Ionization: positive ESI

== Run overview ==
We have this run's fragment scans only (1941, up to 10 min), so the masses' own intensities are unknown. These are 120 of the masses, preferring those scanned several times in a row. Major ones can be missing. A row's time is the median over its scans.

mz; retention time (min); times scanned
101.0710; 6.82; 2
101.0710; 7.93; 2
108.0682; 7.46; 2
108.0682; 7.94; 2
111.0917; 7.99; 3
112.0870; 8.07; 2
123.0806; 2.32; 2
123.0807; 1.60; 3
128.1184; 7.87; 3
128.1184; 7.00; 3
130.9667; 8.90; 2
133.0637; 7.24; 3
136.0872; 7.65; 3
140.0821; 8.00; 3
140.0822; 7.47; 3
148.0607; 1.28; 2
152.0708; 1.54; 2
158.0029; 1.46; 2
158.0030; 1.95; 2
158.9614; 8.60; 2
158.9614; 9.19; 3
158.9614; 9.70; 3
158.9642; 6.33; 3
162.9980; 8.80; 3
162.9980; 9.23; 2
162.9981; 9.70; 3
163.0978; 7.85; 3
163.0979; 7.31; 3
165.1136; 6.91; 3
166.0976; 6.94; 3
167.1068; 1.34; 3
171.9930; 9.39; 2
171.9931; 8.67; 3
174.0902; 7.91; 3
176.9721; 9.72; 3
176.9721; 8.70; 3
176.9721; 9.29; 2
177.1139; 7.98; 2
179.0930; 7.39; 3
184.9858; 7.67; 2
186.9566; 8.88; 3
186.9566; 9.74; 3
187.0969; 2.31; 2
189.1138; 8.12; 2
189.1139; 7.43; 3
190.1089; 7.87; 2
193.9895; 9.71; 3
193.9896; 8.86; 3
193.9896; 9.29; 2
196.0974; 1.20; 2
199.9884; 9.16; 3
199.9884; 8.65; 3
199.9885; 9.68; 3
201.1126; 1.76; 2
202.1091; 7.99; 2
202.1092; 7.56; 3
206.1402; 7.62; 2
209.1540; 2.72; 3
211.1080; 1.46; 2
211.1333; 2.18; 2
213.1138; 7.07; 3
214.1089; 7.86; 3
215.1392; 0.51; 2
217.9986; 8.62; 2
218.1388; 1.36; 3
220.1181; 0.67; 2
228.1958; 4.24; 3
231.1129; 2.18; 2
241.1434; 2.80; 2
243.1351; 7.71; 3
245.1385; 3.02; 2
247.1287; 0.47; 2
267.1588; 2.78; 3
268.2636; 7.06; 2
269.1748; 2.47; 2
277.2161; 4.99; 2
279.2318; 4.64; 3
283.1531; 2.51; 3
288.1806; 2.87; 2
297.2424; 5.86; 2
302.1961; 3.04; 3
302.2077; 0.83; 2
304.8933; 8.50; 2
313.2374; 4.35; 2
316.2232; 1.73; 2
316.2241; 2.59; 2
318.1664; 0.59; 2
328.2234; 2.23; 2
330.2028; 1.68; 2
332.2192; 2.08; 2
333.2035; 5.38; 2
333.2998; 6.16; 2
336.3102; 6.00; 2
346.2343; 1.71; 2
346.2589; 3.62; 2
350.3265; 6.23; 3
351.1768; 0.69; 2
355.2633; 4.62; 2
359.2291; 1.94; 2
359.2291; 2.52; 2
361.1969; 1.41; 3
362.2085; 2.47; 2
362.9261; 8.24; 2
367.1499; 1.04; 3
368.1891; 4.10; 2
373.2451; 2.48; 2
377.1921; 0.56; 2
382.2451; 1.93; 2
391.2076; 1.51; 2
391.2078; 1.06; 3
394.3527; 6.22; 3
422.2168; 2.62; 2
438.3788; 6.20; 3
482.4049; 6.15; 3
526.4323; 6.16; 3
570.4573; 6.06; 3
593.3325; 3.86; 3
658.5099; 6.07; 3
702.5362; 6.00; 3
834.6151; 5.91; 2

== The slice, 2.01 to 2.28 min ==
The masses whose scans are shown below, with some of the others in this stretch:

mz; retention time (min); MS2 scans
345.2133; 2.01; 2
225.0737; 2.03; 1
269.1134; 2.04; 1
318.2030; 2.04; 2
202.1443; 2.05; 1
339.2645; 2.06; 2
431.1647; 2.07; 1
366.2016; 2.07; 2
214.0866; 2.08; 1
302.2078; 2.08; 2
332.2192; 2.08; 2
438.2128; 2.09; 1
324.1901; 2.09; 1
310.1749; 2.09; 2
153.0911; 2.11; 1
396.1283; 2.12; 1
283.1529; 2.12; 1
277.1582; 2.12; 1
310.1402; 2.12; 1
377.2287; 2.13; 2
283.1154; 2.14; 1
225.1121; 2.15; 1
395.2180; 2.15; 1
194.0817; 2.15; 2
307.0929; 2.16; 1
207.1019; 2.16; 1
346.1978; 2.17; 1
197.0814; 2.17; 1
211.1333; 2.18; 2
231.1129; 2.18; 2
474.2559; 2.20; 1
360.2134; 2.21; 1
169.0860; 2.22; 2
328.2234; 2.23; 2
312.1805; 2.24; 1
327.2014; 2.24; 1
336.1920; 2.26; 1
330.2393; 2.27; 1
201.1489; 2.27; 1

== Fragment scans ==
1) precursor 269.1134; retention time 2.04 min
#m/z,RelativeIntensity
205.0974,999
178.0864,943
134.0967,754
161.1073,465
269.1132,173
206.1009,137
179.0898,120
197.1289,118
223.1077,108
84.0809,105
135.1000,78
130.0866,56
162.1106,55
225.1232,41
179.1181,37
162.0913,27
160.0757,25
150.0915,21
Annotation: C12H17N2O5+; most likely C12H16N2O5 as [M+H]+. No structure assigned.
Fragment ions:
269.1132 precursor
225.1232 C11H17N2O3+
223.1077 C11H15N2O3+
205.0974 C11H13N2O2+
197.1289 C10H17N2O2+
178.0864 C10H12NO2+
161.1073 C10H13N2+
134.0967 C9H12N+
130.0866 C6H12NO2+
84.0809 C5H10N+
Structure candidates for C12H16N2O5 [M+H]+, most likely first:
NC(CCCCn1c(C=O)ccc1C(=O)O)C(=O)O (in silico): 0.18
not listed: 0.82

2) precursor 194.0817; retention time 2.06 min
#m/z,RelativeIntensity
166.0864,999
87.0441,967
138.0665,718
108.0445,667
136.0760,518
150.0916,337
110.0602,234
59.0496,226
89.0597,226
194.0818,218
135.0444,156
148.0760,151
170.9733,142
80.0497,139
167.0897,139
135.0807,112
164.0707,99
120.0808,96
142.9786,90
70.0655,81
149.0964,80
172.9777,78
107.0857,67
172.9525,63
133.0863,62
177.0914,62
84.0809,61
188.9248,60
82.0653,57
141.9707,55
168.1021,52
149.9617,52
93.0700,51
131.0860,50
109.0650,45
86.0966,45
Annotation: Ion formula C10H12NO3+; adduct and structure open.
Fragment ions:
194.0818 precursor
166.0864 C9H12NO2+
164.0707 C9H10NO2+
150.0916 C9H12NO+
148.0760 C9H10NO+
136.0760 C8H10NO+
135.0807 C9H11O+
135.0444 C8H7O2+
120.0808 C8H10N+
110.0602 C6H8NO+
109.0650 C7H9O+
108.0445 C6H6NO+
107.0857 C8H11+
93.0700 C7H9+
89.0597 C4H9O2+
87.0441 C4H7O2+
82.0653 C5H8N+
80.0497 C5H6N+
70.0655 C4H8N+
59.0496 C3H7O+

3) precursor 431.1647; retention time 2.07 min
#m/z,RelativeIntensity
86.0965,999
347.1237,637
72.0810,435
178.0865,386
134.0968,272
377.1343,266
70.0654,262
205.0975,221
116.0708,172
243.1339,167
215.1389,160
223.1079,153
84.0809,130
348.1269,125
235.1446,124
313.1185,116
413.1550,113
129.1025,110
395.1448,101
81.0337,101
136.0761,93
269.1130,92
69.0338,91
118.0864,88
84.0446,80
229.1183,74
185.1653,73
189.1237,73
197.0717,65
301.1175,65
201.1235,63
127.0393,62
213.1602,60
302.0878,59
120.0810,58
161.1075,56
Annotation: Precursor loses H2O to 413.1550, 2 H2O to 395.1448, 3 H2O to 377.1343. Fragments with one fitting formula: 161.1075 C10H13N2+, 136.0761 C8H10NO+, 134.0968 C9H12N+, 129.1025 C6H13N2O+, 127.0393 C6H7O3+, 120.0810 C8H10N+, 118.0864 C5H12NO2+, 116.0708 C5H10NO2+, 86.0965 C5H12N+, 84.0809 C5H10N+, 84.0446 C4H6NO+, 81.0337 C5H5O+, 72.0810 C4H10N+, 70.0654 C4H8N+, 69.0338 C4H5O+. Tentative formulas, best first: C18H27N2O10+, score 0.40.

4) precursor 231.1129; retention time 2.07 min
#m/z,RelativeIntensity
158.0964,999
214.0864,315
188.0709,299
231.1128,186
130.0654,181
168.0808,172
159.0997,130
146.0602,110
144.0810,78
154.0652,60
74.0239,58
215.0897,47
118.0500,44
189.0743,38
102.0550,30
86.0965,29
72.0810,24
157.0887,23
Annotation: C13H14N2O2, seen as [M+H]+. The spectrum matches Tetrahydroharman-3-carboxylic acid, CC1NC(C(=O)O)Cc2c1[nH]c1ccccc21 (MSI level 2). Belongs to Alkaloids and derivatives / Harmala alkaloids.
Fragment ions:
231.1128 precursor
214.0864 C13H12NO2+
188.0709 C11H10NO2+
168.0808 C12H10N+
158.0964 C11H12N+
154.0652 C11H8N+
146.0602 C9H8NO+
144.0810 C10H10N+
130.0654 C9H8N+ indolylmethyl (quinolinium)
102.0550 C4H8NO2+
74.0239 C2H4NO2+

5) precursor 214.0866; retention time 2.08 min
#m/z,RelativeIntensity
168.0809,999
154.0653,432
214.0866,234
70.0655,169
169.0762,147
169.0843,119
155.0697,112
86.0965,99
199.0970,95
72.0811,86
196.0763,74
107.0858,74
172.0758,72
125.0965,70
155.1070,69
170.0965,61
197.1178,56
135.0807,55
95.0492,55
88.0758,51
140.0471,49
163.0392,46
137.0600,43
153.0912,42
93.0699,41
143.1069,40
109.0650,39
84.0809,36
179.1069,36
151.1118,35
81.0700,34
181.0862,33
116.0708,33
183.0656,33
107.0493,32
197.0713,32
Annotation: Best ion formula, uncertain: C13H12NO2+.
Fragment ions:
214.0866 precursor
196.0763 C13H10NO+
172.0758 C11H10NO+
170.0965 C12H12N+
168.0809 C12H10N+
154.0653 C11H8N+
137.0600 C8H9O2+
95.0492 C6H7O+
93.0699 C7H9+

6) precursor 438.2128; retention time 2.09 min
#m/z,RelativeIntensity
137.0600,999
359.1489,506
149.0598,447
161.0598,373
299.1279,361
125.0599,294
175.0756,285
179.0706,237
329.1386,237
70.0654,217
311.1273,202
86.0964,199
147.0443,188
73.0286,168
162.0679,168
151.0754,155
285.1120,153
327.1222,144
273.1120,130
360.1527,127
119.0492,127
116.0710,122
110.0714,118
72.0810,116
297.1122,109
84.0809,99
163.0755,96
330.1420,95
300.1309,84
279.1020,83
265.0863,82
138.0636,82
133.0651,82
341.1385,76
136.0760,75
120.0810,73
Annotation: Ion formula C22H32NO8+; adduct and structure open.
Fragment ions:
359.1489 C20H23O6+
341.1385 C20H21O5+
329.1386 C19H21O5+
327.1222 C19H19O5+
311.1273 C19H19O4+
273.1120 C16H17O4+
179.0706 C10H11O3+
175.0756 C11H11O2+
163.0755 C10H11O2+
162.0679 C10H10O2+•
161.0598 C10H9O2+
151.0754 C9H11O2+
149.0598 C9H9O2+
147.0443 C9H7O2+
137.0600 C8H9O2+
133.0651 C9H9O+
125.0599 C7H9O2+
119.0492 C8H7O+
73.0286 C3H5O2+

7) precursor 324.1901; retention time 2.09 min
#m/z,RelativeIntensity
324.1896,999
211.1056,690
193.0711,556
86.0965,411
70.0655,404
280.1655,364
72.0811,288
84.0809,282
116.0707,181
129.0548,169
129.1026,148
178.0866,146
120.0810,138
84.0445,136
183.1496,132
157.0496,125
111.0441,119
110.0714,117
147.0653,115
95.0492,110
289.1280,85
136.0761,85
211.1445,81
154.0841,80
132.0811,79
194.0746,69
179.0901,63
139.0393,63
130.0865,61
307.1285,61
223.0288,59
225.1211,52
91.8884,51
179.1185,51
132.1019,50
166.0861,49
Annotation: C14H27N3NaO4+; most likely C14H27N3O4 as [M+Na]+. No structure assigned. This ion alone may not settle the call.
Fragment ions:
324.1896 precursor
225.1211 C9H18N2NaO3+
211.1445 C11H19N2O2+
211.1056 C8H16N2NaO3+
183.1496 C10H19N2O+
179.1185 C10H15N2O+
178.0866 C10H12NO2+
166.0861 C9H12NO2+
157.0496 C7H9O4+
154.0841 C6H13NNaO2+
147.0653 C6H11O4+
139.0393 C7H7O3+
136.0761 C8H10NO+
132.1019 C6H14NO2+
132.0811 C9H10N+
130.0865 C6H12NO2+
129.1026 C6H13N2O+
129.0548 C6H9O3+
120.0810 C8H10N+
116.0707 C5H10NO2+
111.0441 C6H7O2+
110.0714 C5H8N3+
95.0492 C6H7O+
86.0965 C5H12N+
84.0809 C5H10N+
84.0445 C4H6NO+
72.0811 C4H10N+
70.0655 C4H8N+

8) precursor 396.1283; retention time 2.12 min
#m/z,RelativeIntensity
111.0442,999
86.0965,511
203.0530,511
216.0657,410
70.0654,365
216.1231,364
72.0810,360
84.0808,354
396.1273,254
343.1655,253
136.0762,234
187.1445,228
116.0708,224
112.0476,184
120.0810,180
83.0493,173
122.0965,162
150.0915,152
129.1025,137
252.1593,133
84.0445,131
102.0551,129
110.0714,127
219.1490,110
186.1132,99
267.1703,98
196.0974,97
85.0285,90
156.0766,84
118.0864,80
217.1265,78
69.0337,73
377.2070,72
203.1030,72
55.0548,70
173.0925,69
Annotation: Best ion formula, uncertain: C16H23NNaO9+. This ion alone may not settle the call.
Fragment ions:
396.1273 precursor
216.1231 C10H18NO4+
216.0657 C12H10NO3+
203.0530 C6H12NaO6+
196.0974 C10H14NO3+
186.1132 C9H16NO3+
150.0915 C9H12NO+
136.0762 C8H10NO+
122.0965 C8H12N+
120.0810 C8H10N+
118.0864 C5H12NO2+
116.0708 C5H10NO2+
111.0442 C6H7O2+
102.0551 C4H8NO2+
86.0965 C5H12N+
85.0285 C4H5O2+
84.0808 C5H10N+
84.0445 C4H6NO+
83.0493 C5H7O+
72.0810 C4H10N+
70.0654 C4H8N+
69.0337 C4H5O+
55.0548 C4H7+

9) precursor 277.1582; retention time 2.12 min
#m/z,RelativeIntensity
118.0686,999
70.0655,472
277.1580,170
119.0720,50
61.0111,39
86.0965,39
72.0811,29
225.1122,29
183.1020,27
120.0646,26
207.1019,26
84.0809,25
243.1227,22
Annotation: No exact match. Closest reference: Met-Leu, CSCCC(N)C(=O)NC(CC(C)C)C(=O)O ([M+H]+ 263.1424), shifted by +14.0157 (+CH2). (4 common, 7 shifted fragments) So [M+H]+ of C12H24N2O3S. Most simply one more CH2 (methylated form or homolog), position undetermined. Treat the relationship as a lead only.
Fragment ions:
277.1580 precursor
118.0686 C5H12NS+
86.0965 C5H12N+
84.0809 C5H10N+
70.0655 C4H8N+
61.0111 C2H5S+

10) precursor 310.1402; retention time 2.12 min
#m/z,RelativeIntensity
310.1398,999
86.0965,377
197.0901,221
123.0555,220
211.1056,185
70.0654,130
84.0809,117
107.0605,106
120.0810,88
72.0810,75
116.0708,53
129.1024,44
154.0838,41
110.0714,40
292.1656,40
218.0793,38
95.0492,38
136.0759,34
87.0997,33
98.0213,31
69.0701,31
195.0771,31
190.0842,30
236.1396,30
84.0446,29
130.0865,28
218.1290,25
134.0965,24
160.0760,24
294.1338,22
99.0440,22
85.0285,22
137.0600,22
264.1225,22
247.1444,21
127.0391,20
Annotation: Precursor loses C8H13NO5 to 107.0605. Fragments with one fitting formula: 136.0759 C8H10NO+, 134.0965 C9H12N+, 130.0865 C6H12NO2+, 129.1024 C6H13N2O+, 127.0391 C6H7O3+, 123.0555 C6H7N2O+, 120.0810 C8H10N+, 116.0708 C5H10NO2+, 110.0714 C5H8N3+, 107.0605 C6H7N2+, 99.0440 C5H7O2+, 95.0492 C6H7O+, 86.0965 C5H12N+, 85.0285 C4H5O2+, 84.0809 C5H10N+, 84.0446 C4H6NO+, 72.0810 C4H10N+, 70.0654 C4H8N+, 69.0701 C5H9+.

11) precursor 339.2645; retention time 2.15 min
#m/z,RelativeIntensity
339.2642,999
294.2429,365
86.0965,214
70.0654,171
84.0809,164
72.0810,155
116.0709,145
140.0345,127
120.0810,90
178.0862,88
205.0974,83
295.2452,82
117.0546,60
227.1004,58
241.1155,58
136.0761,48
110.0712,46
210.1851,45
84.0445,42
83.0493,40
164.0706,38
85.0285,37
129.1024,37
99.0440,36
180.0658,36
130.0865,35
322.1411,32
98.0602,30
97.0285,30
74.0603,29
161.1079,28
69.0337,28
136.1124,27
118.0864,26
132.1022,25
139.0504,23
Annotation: Best ion formula, uncertain: C19H35N2O3+.
Fragment ions:
339.2642 precursor
294.2429 C18H32NO2+
210.1851 C13H24NO+
180.0658 C9H10NO3+
178.0862 C10H12NO2+
164.0706 C9H10NO2+
161.1079 C10H13N2+
140.0345 C6H6NO3+
139.0504 C6H7N2O2+
136.1124 C9H14N+
136.0761 C8H10NO+
132.1022 C6H14NO2+
130.0865 C6H12NO2+
129.1024 C6H13N2O+
120.0810 C8H10N+
118.0864 C5H12NO2+
117.0546 C5H9O3+
116.0709 C5H10NO2+
99.0440 C5H7O2+
98.0602 C5H8NO+
97.0285 C5H5O2+
86.0965 C5H12N+
85.0285 C4H5O2+
84.0809 C5H10N+
84.0445 C4H6NO+
83.0493 C5H7O+
74.0603 C3H8NO+
72.0810 C4H10N+
70.0654 C4H8N+
69.0337 C4H5O+

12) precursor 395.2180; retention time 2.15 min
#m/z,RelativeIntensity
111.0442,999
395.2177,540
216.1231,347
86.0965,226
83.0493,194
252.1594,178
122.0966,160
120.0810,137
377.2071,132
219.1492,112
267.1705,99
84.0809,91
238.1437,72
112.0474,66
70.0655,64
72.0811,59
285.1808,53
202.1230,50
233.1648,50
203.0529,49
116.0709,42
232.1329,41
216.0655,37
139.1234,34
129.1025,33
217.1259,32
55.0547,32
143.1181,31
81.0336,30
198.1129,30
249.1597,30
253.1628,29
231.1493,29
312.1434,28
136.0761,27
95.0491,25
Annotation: C20H31N2O6+; most likely C20H30N2O6 as [M+H]+. No structure assigned.
Fragment ions:
395.2177 precursor
377.2071 C20H29N2O5+
285.1808 C14H25N2O4+
267.1705 C14H23N2O3+
252.1594 C14H22NO3+
238.1437 C13H20NO3+
233.1648 C14H21N2O+
232.1329 C14H18NO2+
219.1492 C13H19N2O+
216.1231 C10H18NO4+
202.1230 C13H16NO+
122.0966 C8H12N+
120.0810 C8H10N+
116.0709 C5H10NO2+
111.0442 C6H7O2+
86.0965 C5H12N+
84.0809 C5H10N+
83.0493 C5H7O+
72.0811 C4H10N+
70.0655 C4H8N+

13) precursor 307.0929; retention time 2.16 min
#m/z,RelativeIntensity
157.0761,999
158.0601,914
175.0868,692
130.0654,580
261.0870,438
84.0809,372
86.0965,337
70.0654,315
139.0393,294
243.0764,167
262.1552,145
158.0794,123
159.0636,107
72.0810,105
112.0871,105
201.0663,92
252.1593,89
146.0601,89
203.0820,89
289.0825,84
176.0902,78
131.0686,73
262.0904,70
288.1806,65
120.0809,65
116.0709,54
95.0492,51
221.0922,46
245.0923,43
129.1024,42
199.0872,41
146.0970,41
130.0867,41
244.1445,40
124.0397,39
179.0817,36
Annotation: C14H15N2O6+; most likely C14H14N2O6 as [M+H]+. No structure assigned.
Fragment ions:
289.0825 C14H13N2O5+
261.0870 C13H13N2O4+
245.0923 C13H13N2O3+
243.0764 C13H11N2O3+
221.0922 C11H13N2O3+
203.0820 C11H11N2O2+
201.0663 C11H9N2O2+
199.0872 C12H11N2O+
175.0868 C10H11N2O+
158.0601 C10H8NO+
157.0761 C10H9N2+
146.0970 C10H12N+
146.0601 C9H8NO+
139.0393 C7H7O3+
130.0654 C9H8N+
120.0809 C8H10N+
116.0709 C5H10NO2+
95.0492 C6H7O+
84.0809 C5H10N+
72.0810 C4H10N+
70.0654 C4H8N+

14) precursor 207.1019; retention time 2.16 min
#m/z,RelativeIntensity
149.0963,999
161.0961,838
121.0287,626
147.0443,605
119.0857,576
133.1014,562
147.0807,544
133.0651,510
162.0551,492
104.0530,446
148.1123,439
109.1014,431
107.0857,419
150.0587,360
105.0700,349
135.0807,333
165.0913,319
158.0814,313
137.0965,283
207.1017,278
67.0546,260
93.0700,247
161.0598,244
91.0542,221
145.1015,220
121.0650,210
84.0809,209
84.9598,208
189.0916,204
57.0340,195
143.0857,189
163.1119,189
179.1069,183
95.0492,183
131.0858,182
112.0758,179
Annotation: Precursor loses C2H2O to 165.0913, CH2O2 to 161.0961, C2H4O2 to 147.0807, C2H2O3 to 133.1014. Fragments with one fitting formula: 163.1119 C11H15O+, 149.0963 C10H13O+, 145.1015 C11H13+, 143.0857 C11H11+, 137.0965 C9H13O+, 135.0807 C9H11O+, 133.1014 C10H13+, 131.0858 C10H11+, 121.0650 C8H9O+, 119.0857 C9H11+, 112.0758 C6H10NO+, 109.1014 C8H13+, 107.0857 C8H11+, 105.0700 C8H9+, 95.0492 C6H7O+, 93.0700 C7H9+, 91.0542 C7H7+, 84.0809 C5H10N+, 67.0546 C5H7+, 57.0340 C3H5O+.

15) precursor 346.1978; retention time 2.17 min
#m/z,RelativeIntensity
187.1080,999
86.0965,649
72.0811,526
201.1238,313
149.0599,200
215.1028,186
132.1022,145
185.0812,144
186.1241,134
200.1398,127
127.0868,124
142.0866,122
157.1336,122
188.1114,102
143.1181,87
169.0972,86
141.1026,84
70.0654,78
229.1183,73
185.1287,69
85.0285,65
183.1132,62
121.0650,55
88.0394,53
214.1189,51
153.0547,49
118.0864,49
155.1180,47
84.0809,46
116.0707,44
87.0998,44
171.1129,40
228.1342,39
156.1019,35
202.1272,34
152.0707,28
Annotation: C15H28N3O6+; most likely C15H27N3O6 as [M+H]+. No structure assigned. Class: Polypeptides.
Fragment ions:
229.1183 C10H17N2O4+
215.1028 C9H15N2O4+
214.1189 C9H16N3O3+
201.1238 C9H17N2O3+
200.1398 C9H18N3O2+
187.1080 C8H15N2O3+
186.1241 C8H16N3O2+
185.1287 C9H17N2O2+
185.0812 C9H13O4+
183.1132 C9H15N2O2+
169.0972 C8H13N2O2+
157.1336 C8H17N2O+
155.1180 C8H15N2O+
153.0547 C8H9O3+
149.0599 C9H9O2+
143.1181 C7H15N2O+
142.0866 C7H12NO2+
141.1026 C7H13N2O+
132.1022 C6H14NO2+
127.0868 C6H11N2O+
121.0650 C8H9O+
118.0864 C5H12NO2+
116.0707 C5H10NO2+
88.0394 C3H6NO2+
86.0965 C5H12N+
85.0285 C4H5O2+
84.0809 C5H10N+
72.0811 C4H10N+
70.0654 C4H8N+
Structure candidates for C15H27N3O6 [M+H]+, most likely first:
Val-Asp-Ile, CCC(C)C(NC(=O)C(CC(=O)O)NC(=O)C(N)C(C)C)C(=O)O: 0.09
Val-Asp-Leu, CC(C)CC(NC(=O)C(CC(=O)O)NC(=O)C(N)C(C)C)C(=O)O: 0.07
not listed: 0.84

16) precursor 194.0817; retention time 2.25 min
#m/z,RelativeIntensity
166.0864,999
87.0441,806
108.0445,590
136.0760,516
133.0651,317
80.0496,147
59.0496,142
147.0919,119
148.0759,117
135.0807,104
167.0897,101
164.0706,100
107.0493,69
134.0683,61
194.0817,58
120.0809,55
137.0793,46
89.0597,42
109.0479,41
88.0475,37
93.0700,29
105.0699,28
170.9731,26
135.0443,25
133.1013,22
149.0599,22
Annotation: Ion formula C10H12NO3+; adduct and structure open.
Fragment ions:
194.0817 precursor
166.0864 C9H12NO2+
164.0706 C9H10NO2+
148.0759 C9H10NO+
136.0760 C8H10NO+
135.0807 C9H11O+
133.0651 C9H9O+
120.0809 C8H10N+
108.0445 C6H6NO+
107.0493 C7H7O+
89.0597 C4H9O2+
87.0441 C4H7O2+
80.0496 C5H6N+
59.0496 C3H7O+

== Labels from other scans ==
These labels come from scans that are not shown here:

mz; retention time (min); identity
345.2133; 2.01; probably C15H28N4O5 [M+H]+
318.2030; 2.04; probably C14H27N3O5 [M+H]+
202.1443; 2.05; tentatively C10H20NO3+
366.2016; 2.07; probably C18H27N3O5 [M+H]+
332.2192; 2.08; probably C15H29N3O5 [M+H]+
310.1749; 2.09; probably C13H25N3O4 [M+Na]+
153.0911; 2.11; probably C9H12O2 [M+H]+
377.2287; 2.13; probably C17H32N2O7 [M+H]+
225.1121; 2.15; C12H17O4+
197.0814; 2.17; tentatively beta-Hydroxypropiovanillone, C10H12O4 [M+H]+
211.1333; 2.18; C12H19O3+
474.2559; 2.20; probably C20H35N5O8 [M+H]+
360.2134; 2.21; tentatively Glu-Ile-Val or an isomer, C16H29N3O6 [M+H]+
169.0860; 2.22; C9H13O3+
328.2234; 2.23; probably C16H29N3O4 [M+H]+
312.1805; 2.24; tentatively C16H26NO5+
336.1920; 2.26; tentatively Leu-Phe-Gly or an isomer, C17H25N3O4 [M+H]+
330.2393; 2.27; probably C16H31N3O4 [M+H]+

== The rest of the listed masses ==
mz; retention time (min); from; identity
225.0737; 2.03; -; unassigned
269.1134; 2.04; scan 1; probably C12H16N2O5 [M+H]+
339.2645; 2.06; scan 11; tentatively C19H35N2O3+
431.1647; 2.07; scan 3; unassigned
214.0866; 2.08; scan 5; tentatively C13H12NO2+
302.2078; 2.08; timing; probably [M+H]+ of the molecule that gives 324.1901 (C14H27N3O4)
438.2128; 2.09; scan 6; C22H32NO8+
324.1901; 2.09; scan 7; probably C14H27N3O4 [M+Na]+
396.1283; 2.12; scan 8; tentatively C16H23NNaO9+
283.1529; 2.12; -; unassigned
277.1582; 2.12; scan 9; probably C12H24N2O3S [M+H]+
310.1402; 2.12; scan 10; unassigned
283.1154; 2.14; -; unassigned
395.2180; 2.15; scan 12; probably C20H30N2O6 [M+H]+
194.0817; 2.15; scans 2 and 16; C10H12NO3+
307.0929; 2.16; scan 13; probably C14H14N2O6 [M+H]+
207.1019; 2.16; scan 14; unassigned
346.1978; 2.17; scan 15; probably C15H27N3O6 [M+H]+
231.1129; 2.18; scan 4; putatively Tetrahydroharman-3-carboxylic acid, C13H14N2O2 [M+H]+
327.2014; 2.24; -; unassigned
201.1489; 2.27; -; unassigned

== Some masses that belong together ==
- At 2.09 min, 2 masses probably come from one molecule, C14H27N3O4: 324.1901 [M+Na]+ and 302.2078 [M+H]+.